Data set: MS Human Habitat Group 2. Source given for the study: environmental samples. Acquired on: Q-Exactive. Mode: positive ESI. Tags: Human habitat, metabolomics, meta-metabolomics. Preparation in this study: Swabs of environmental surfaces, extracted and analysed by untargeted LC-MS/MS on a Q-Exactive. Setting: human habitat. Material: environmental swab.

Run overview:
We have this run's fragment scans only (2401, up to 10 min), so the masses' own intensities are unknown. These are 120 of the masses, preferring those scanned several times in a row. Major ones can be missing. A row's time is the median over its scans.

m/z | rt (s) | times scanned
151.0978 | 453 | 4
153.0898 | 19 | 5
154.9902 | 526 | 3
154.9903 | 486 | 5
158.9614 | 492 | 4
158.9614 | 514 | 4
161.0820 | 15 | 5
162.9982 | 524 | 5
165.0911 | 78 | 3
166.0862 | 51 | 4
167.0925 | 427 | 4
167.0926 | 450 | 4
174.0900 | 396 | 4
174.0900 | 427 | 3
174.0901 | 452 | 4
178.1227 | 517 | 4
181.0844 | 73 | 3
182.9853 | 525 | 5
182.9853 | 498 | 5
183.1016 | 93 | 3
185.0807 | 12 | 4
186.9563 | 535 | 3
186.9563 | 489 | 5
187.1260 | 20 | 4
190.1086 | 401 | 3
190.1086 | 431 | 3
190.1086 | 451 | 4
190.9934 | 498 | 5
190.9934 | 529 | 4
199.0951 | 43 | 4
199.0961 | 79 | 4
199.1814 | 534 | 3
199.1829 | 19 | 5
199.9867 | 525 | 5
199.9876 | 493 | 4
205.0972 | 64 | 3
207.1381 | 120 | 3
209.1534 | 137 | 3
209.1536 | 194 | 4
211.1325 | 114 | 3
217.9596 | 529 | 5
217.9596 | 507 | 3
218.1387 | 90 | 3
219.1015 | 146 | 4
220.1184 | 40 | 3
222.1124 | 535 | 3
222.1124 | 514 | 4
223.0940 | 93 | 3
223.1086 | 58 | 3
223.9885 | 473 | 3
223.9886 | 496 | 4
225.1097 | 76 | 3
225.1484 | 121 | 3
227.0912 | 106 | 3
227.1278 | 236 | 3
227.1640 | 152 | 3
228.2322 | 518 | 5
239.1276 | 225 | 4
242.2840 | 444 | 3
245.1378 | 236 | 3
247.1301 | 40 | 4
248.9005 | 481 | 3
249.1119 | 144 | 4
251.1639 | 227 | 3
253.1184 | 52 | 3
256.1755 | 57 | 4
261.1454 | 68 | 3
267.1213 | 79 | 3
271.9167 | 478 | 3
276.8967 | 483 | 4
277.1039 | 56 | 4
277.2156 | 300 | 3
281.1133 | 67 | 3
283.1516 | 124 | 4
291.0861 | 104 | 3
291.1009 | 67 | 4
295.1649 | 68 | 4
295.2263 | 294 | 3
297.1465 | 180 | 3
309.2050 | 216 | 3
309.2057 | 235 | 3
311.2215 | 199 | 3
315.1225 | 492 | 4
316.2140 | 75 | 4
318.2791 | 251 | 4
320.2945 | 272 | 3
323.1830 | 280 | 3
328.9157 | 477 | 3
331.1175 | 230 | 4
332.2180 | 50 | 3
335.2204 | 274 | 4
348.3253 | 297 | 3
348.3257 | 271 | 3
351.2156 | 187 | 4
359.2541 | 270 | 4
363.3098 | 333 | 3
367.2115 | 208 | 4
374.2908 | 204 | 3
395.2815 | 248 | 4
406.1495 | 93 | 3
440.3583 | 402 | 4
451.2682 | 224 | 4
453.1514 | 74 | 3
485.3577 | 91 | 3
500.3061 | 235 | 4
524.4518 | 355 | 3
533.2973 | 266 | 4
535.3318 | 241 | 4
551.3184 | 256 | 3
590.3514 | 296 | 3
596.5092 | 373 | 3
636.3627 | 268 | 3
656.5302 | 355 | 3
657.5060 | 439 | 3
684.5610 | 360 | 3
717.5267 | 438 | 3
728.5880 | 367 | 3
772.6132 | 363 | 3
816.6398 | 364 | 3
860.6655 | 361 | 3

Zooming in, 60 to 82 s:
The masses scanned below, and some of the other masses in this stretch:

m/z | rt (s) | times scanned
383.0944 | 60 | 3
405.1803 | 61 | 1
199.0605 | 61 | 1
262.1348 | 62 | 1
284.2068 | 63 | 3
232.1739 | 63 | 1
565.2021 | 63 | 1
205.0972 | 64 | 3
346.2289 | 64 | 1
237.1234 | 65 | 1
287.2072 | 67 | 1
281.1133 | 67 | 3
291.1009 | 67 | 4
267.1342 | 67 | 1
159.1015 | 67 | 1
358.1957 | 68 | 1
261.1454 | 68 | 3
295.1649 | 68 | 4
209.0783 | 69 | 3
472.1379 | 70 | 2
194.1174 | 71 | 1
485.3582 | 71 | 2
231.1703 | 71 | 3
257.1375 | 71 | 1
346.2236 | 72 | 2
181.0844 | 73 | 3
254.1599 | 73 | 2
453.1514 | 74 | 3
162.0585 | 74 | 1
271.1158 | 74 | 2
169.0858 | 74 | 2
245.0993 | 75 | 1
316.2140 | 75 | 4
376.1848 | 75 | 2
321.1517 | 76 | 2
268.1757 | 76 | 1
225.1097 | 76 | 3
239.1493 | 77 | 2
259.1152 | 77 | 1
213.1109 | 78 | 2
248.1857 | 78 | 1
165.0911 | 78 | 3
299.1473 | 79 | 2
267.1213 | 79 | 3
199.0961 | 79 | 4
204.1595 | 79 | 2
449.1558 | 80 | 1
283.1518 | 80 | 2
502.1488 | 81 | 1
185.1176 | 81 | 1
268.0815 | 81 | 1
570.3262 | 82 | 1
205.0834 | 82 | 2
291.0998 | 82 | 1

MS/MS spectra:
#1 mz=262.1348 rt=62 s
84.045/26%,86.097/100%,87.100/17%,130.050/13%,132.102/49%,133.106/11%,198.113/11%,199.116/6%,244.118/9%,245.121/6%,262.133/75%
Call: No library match. No confident formula.

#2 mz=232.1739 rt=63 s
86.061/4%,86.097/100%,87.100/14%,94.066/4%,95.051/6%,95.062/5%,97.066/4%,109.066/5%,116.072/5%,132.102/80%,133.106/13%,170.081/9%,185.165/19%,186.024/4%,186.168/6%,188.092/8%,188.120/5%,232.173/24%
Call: Likely formula C11H22N2O3 ([M+H]+, ion C11H23N2O3+). Likely class: Carboxylic acids and derivatives. The selected precursor is its M+1 isotope peak.

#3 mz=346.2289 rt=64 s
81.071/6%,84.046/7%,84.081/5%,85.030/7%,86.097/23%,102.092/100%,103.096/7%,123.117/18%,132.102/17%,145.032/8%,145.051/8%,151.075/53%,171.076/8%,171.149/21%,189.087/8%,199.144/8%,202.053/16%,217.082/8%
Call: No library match. No confident formula. Low-mass fragments fit 132.102 C6H14NO2+, 123.117 C9H15+, 102.092 C5H12NO+, 86.097 C5H12N+, 84.081 C5H10N+. Possible markers: 86.097 (leucine or isoleucine immonium).

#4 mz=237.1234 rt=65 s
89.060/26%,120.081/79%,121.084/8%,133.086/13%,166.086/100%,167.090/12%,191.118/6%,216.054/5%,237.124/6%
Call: Composition C12H17N2O3+; not identified further. Likely class: Carboxylic acids and derivatives.
Ranked candidates for C12H16N2O3 [M+H]+:
- 29% Ala-phe, CC(N)C(=O)NC(Cc1ccccc1)C(=O)O
- 8% 2-(ethylcarbamoylamino)-3-phenylpropanoic acid, CCNC(=O)NC(Cc1ccccc1)C(=O)O
- 3% beta-Ala-Phe, NCCC(=O)NC(Cc1ccccc1)C(=O)O
- 60% none of these

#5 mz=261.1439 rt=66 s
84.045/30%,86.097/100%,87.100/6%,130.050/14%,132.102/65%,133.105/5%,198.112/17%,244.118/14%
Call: Level 2: gamma-Glutamylleucine | C11H20N2O5 | [M+H]+ | CC(C)CC(N=C(O)CCC(N)C(=O)O)C(=O)O No standard was run, so an isomer is possible. Belongs to Carboxylic acids and derivatives.

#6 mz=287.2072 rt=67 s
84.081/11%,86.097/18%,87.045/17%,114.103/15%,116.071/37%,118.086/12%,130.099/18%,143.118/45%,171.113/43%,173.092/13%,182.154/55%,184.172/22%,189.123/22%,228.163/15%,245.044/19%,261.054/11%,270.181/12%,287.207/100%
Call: Assigned ions: 182.154 C11H20NO+, 143.118 C7H15N2O+. Level 4: C13H26N4O3 | [M+H]+.

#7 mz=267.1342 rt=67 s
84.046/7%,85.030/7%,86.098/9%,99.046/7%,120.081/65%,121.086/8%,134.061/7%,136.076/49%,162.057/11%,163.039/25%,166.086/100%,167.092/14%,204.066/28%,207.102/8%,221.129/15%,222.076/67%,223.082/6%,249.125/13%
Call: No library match. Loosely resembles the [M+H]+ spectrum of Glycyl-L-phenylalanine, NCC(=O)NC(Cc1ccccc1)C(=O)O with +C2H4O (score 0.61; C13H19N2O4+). Formula candidates: C13H19N2O4+ 0.89. Top candidate: [M+H]+ of C13H18N2O4. Losses from the precursor: H2O to 249.125, C2H7N to 222.076, CH2O2 to 221.129. Low-mass fragments fit 120.081 C8H10N+. Possible markers: 120.081 (phenylalanine immonium).

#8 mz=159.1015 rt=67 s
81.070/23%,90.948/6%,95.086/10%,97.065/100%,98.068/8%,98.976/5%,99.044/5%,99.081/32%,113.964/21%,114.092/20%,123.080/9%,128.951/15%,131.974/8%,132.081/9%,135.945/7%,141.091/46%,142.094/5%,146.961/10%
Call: Likely formula C8H14O3 ([M+H]+, ion C8H15O3+).

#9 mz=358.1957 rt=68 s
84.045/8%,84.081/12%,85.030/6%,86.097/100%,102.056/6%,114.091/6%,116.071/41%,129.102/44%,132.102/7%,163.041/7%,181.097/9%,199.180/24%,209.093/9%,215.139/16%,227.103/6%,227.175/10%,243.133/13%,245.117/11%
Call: Likely formula C16H27N3O6 ([M+H]+, ion C16H28N3O6+).

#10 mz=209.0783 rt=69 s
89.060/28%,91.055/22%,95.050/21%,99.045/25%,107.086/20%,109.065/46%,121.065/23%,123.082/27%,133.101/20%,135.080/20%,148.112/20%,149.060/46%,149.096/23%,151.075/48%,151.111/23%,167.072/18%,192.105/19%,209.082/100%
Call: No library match. No confident formula. Low-mass fragments fit 109.065 C7H9O+, 107.086 C8H11+, 99.045 C5H7O2+, 95.050 C6H7O+, 89.060 C4H9O2+. Possible markers: 89.060 (polyethylene glycol unit).

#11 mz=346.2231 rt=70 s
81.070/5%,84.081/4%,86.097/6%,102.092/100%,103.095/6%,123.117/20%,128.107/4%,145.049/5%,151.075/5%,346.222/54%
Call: Fragment formulas: 123.117 C9H15+, 102.092 C5H12NO+. Likely formula C17H31NO6 ([M+H]+, ion C17H32NO6+).
Ranked candidates for C17H31NO6 [M+H]+:
- 16% CC1(C)CC(OC(=O)CCC(=O)OCCO)CC(C)(C)N1CCO (in silico)
- 5% CC1(C)CC(OCCOC(=O)CCC(=O)O)CC(C)(C)N1CCO (in silico)
- 79% none of these

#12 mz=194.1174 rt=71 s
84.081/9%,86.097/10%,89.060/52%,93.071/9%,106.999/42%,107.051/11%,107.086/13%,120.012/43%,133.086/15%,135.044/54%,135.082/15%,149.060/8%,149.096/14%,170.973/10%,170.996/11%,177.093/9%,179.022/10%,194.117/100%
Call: Peaks explained: 149.096 C10H13O+, 135.044 C8H7O2+, 107.086 C8H11+, 86.097 C5H12N+. Likely formula C11H15NO2 ([M+H]+, ion C11H16NO2+).

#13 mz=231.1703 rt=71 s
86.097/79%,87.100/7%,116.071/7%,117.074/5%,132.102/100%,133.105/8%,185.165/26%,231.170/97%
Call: Assigned product ions: 132.102 C6H14NO2+, 86.097 C5H12N+. Composition C11H23N2O3+; not identified further. Likely class: Carboxylic acids and derivatives.

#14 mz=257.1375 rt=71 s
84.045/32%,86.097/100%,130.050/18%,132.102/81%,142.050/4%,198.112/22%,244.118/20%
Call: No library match. No confident formula. Low-mass fragments fit 86.097 C5H12N+, 84.045 C4H6NO+. Possible markers: 86.097 (leucine or isoleucine immonium), 84.045 (glutamate or glutamine fragment).

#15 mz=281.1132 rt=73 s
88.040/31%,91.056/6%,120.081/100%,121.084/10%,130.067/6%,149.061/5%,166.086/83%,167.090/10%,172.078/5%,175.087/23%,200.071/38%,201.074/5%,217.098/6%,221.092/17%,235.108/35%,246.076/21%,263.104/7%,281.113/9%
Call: Characteristic ions: 120.081 phenylalanine immonium. [M+H]+, C13H16N2O5, c1ccc(CC(N=C(O)C(N)CC(=O)O)C(=O)O)cc1, Asp-Phe [level 2]. (Organic acids and derivatives / Carboxylic acids and derivatives)

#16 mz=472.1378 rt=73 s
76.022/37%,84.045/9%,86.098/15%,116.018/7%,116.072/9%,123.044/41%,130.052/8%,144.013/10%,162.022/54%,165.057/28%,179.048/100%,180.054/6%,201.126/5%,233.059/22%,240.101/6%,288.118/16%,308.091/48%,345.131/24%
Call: Fragments: 162.022 C5H8NO3S+, 123.044 C7H7O2+. Likely formula C19H25N3O9S ([M+H]+, ion C19H26N3O9S+).

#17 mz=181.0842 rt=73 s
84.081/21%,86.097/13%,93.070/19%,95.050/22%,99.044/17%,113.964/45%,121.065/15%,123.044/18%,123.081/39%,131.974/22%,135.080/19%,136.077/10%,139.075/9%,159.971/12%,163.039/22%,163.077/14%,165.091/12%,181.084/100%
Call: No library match. No confident formula. Low-mass fragments fit 123.081 C8H11O+, 123.044 C7H7O2+, 121.065 C8H9O+, 99.044 C5H7O2+.

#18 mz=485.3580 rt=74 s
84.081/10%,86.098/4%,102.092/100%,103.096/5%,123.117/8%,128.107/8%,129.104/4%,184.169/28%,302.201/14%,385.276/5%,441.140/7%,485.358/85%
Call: Assigned product ions: 385.276 C25H37O3+, 184.169 C11H22NO+, 128.107 C7H14NO+, 123.117 C9H15+, 102.092 C5H12NO+, 84.081 C5H10N+. [M+H]+ of C26H48N2O6, probably CC1(C)CC(OC(=O)CCC(=O)OC2CC(C)(C)N(CCO)C(C)(C)C2)CC(C)(C)N1CCO.
Ranked candidates for C26H48N2O6 [M+H]+:
- 70% CC1(C)CC(OC(=O)CCC(=O)OC2CC(C)(C)N(CCO)C(C)(C)C2)CC(C)(C)N1CCO
- 4% CCON1C(C)(C)CC(OC(=O)CCC(=O)OC2CC(C)(C)N(OCC)C(C)(C)C2)CC1(C)C
- 26% none of these

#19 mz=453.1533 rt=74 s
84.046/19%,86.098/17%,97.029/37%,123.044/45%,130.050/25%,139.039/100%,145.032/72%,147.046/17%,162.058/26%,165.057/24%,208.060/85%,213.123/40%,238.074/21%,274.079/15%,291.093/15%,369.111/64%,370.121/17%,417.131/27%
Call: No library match. No confident formula. Low-mass fragments fit 130.050 C5H8NO3+, 123.044 C7H7O2+, 97.029 C5H5O2+.

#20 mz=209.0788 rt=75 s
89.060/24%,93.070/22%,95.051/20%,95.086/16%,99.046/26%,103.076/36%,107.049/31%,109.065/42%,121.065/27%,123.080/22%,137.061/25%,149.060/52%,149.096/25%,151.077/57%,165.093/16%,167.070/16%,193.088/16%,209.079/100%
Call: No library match. No confident formula. Low-mass fragments fit 123.080 C8H11O+, 109.065 C7H9O+, 103.076 C5H11O2+, 93.070 C7H9+, 89.060 C4H9O2+. Possible markers: 89.060 (polyethylene glycol unit).

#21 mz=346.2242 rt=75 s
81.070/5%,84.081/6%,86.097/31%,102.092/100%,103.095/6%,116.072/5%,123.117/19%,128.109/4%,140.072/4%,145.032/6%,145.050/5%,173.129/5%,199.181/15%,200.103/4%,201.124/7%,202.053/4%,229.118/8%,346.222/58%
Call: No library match. No confident formula. Low-mass fragments fit 173.129 C8H17N2O2+, 123.117 C9H15+, 102.092 C5H12NO+, 86.097 C5H12N+, 84.081 C5H10N+. Possible markers: 86.097 (leucine or isoleucine immonium).

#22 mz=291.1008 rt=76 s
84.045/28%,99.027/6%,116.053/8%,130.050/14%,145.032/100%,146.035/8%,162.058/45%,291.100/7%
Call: Fragments: 162.058 C6H12NO2S+, 145.032 C6H9O2S+, 130.050 C5H8NO3+, 84.045 C4H6NO+. Tentatively CC=CSCC(NC(=O)CCC(N)C(=O)O)C(=O)O (C11H18N2O5S, [M+H]+). Likely class: Carboxylic acids and derivatives.
Ranked candidates for C11H18N2O5S [M+H]+:
- 65% CC=CSCC(NC(=O)CCC(N)C(=O)O)C(=O)O
- 35% none of these

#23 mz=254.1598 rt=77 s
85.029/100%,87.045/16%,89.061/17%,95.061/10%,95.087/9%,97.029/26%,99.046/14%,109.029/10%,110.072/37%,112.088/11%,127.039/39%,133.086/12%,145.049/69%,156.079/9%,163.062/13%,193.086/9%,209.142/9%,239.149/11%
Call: Likely formula C10H20O6 ([M+NH4]+, ion C10H24NO6+).
Ranked candidates for C10H20O6 [M+NH4]+:
- 10% Butyl-a-glucopyranoside, CCCCOC1OC(CO)C(O)C(O)C1O
- 5% 2-(hydroxymethyl)-6-(2-methylpropoxy)oxane-3,4,5-triol, CC(C)COC1OC(CO)C(O)C(O)C1O
- 4% 2-butan-2-yloxy-6-(hydroxymethyl)oxane-3,4,5-triol, CCC(C)OC1OC(CO)C(O)C(O)C1O
- 81% none of these

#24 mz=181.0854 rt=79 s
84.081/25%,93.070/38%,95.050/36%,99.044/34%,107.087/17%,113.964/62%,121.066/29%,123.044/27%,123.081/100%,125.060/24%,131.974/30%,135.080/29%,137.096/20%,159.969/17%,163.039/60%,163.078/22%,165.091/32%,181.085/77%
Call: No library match. No confident formula. Losses from the precursor: CO2 to 137.096, CH2O2 to 135.080. Low-mass fragments fit 123.081 C8H11O+, 123.044 C7H7O2+, 99.044 C5H7O2+, 95.050 C6H7O+, 93.070 C7H9+.

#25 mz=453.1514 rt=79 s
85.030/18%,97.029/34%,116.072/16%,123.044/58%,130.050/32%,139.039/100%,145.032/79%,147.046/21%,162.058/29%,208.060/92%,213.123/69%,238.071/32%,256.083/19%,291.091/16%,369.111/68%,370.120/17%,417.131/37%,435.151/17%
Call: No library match. No confident formula. Losses from the precursor: 2 H2O to 417.131. Low-mass fragments fit 130.050 C5H8NO3+, 123.044 C7H7O2+, 97.029 C5H5O2+.

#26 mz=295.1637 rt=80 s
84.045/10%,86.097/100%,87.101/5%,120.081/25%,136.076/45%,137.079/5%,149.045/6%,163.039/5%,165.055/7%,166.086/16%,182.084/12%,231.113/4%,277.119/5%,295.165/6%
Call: Likely formula C15H22N2O4 ([M+H]+, ion C15H23N2O4+).
Ranked candidates for C15H22N2O4 [M+H]+:
- 19% H-Leu-Tyr-OH, CC(C)CC(N)C(=O)NC(Cc1ccc(O)cc1)C(=O)O
- 6% Ile-Tyr, CCC(C)C(N)C(=O)NC(Cc1ccc(O)cc1)C(=O)O
- 75% none of these

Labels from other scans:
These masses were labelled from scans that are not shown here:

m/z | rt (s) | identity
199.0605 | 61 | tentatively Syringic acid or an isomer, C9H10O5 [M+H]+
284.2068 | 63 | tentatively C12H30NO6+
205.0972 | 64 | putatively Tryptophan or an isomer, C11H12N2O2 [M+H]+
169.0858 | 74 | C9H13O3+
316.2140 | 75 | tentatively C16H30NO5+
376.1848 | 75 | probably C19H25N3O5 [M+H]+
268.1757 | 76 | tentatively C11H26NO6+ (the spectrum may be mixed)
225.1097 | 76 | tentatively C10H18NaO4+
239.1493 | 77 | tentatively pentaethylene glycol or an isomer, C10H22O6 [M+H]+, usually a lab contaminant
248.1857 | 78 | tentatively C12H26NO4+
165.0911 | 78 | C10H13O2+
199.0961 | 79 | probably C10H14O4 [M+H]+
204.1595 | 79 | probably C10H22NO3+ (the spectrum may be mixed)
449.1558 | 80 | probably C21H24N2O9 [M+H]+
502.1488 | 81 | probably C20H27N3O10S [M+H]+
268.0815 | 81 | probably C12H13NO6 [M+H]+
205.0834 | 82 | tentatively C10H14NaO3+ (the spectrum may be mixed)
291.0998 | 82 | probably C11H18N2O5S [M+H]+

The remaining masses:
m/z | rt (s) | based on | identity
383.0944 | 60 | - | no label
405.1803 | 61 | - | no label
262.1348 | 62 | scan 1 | no label
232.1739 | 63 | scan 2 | perhaps an isotope peak of C11H23N2O3+
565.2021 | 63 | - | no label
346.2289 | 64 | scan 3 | no label
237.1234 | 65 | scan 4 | C12H17N2O3+
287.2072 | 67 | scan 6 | probably C13H26N4O3 [M+H]+
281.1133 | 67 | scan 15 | putatively Asp-Phe, C13H16N2O5 [M+H]+
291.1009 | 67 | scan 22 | tentatively CC=CSCC(NC(=O)CCC(N)C(=O)O)C(=O)O, C11H18N2O5S [M+H]+
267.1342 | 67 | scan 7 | no label
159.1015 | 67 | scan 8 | probably C8H14O3 [M+H]+
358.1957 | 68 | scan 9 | probably C16H27N3O6 [M+H]+
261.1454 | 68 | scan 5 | putatively gamma-Glutamylleucine or an isomer, C11H20N2O5 [M+H]+
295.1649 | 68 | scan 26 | probably C15H22N2O4 [M+H]+
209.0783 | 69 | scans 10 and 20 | no label
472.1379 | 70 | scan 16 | probably C19H25N3O9S [M+H]+
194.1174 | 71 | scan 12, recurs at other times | probably C11H15NO2 [M+H]+ (perhaps background, or a peak's tail)
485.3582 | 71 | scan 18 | likely CC1(C)CC(OC(=O)CCC(=O)OC2CC(C)(C)N(CCO)C(C)(C)C2)CC(C)(C)N1CCO, C26H48N2O6 [M+H]+, usually a lab contaminant
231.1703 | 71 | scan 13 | C11H23N2O3+
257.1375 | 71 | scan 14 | no label
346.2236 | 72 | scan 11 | probably C17H31NO6 [M+H]+
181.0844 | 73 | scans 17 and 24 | no label
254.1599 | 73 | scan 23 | probably C10H20O6 [M+NH4]+
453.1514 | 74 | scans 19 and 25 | no label
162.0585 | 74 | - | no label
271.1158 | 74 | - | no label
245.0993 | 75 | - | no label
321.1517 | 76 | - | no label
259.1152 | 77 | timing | probably [M+Na]+ of the molecule that gives 254.1599 (C10H20O6)
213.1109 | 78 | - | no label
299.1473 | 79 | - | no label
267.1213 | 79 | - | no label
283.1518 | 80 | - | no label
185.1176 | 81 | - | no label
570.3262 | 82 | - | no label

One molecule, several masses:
- At 73 s, 2 masses probably come from one molecule, C10H20O6: 254.1599 [M+NH4]+ and 259.1152 [M+Na]+.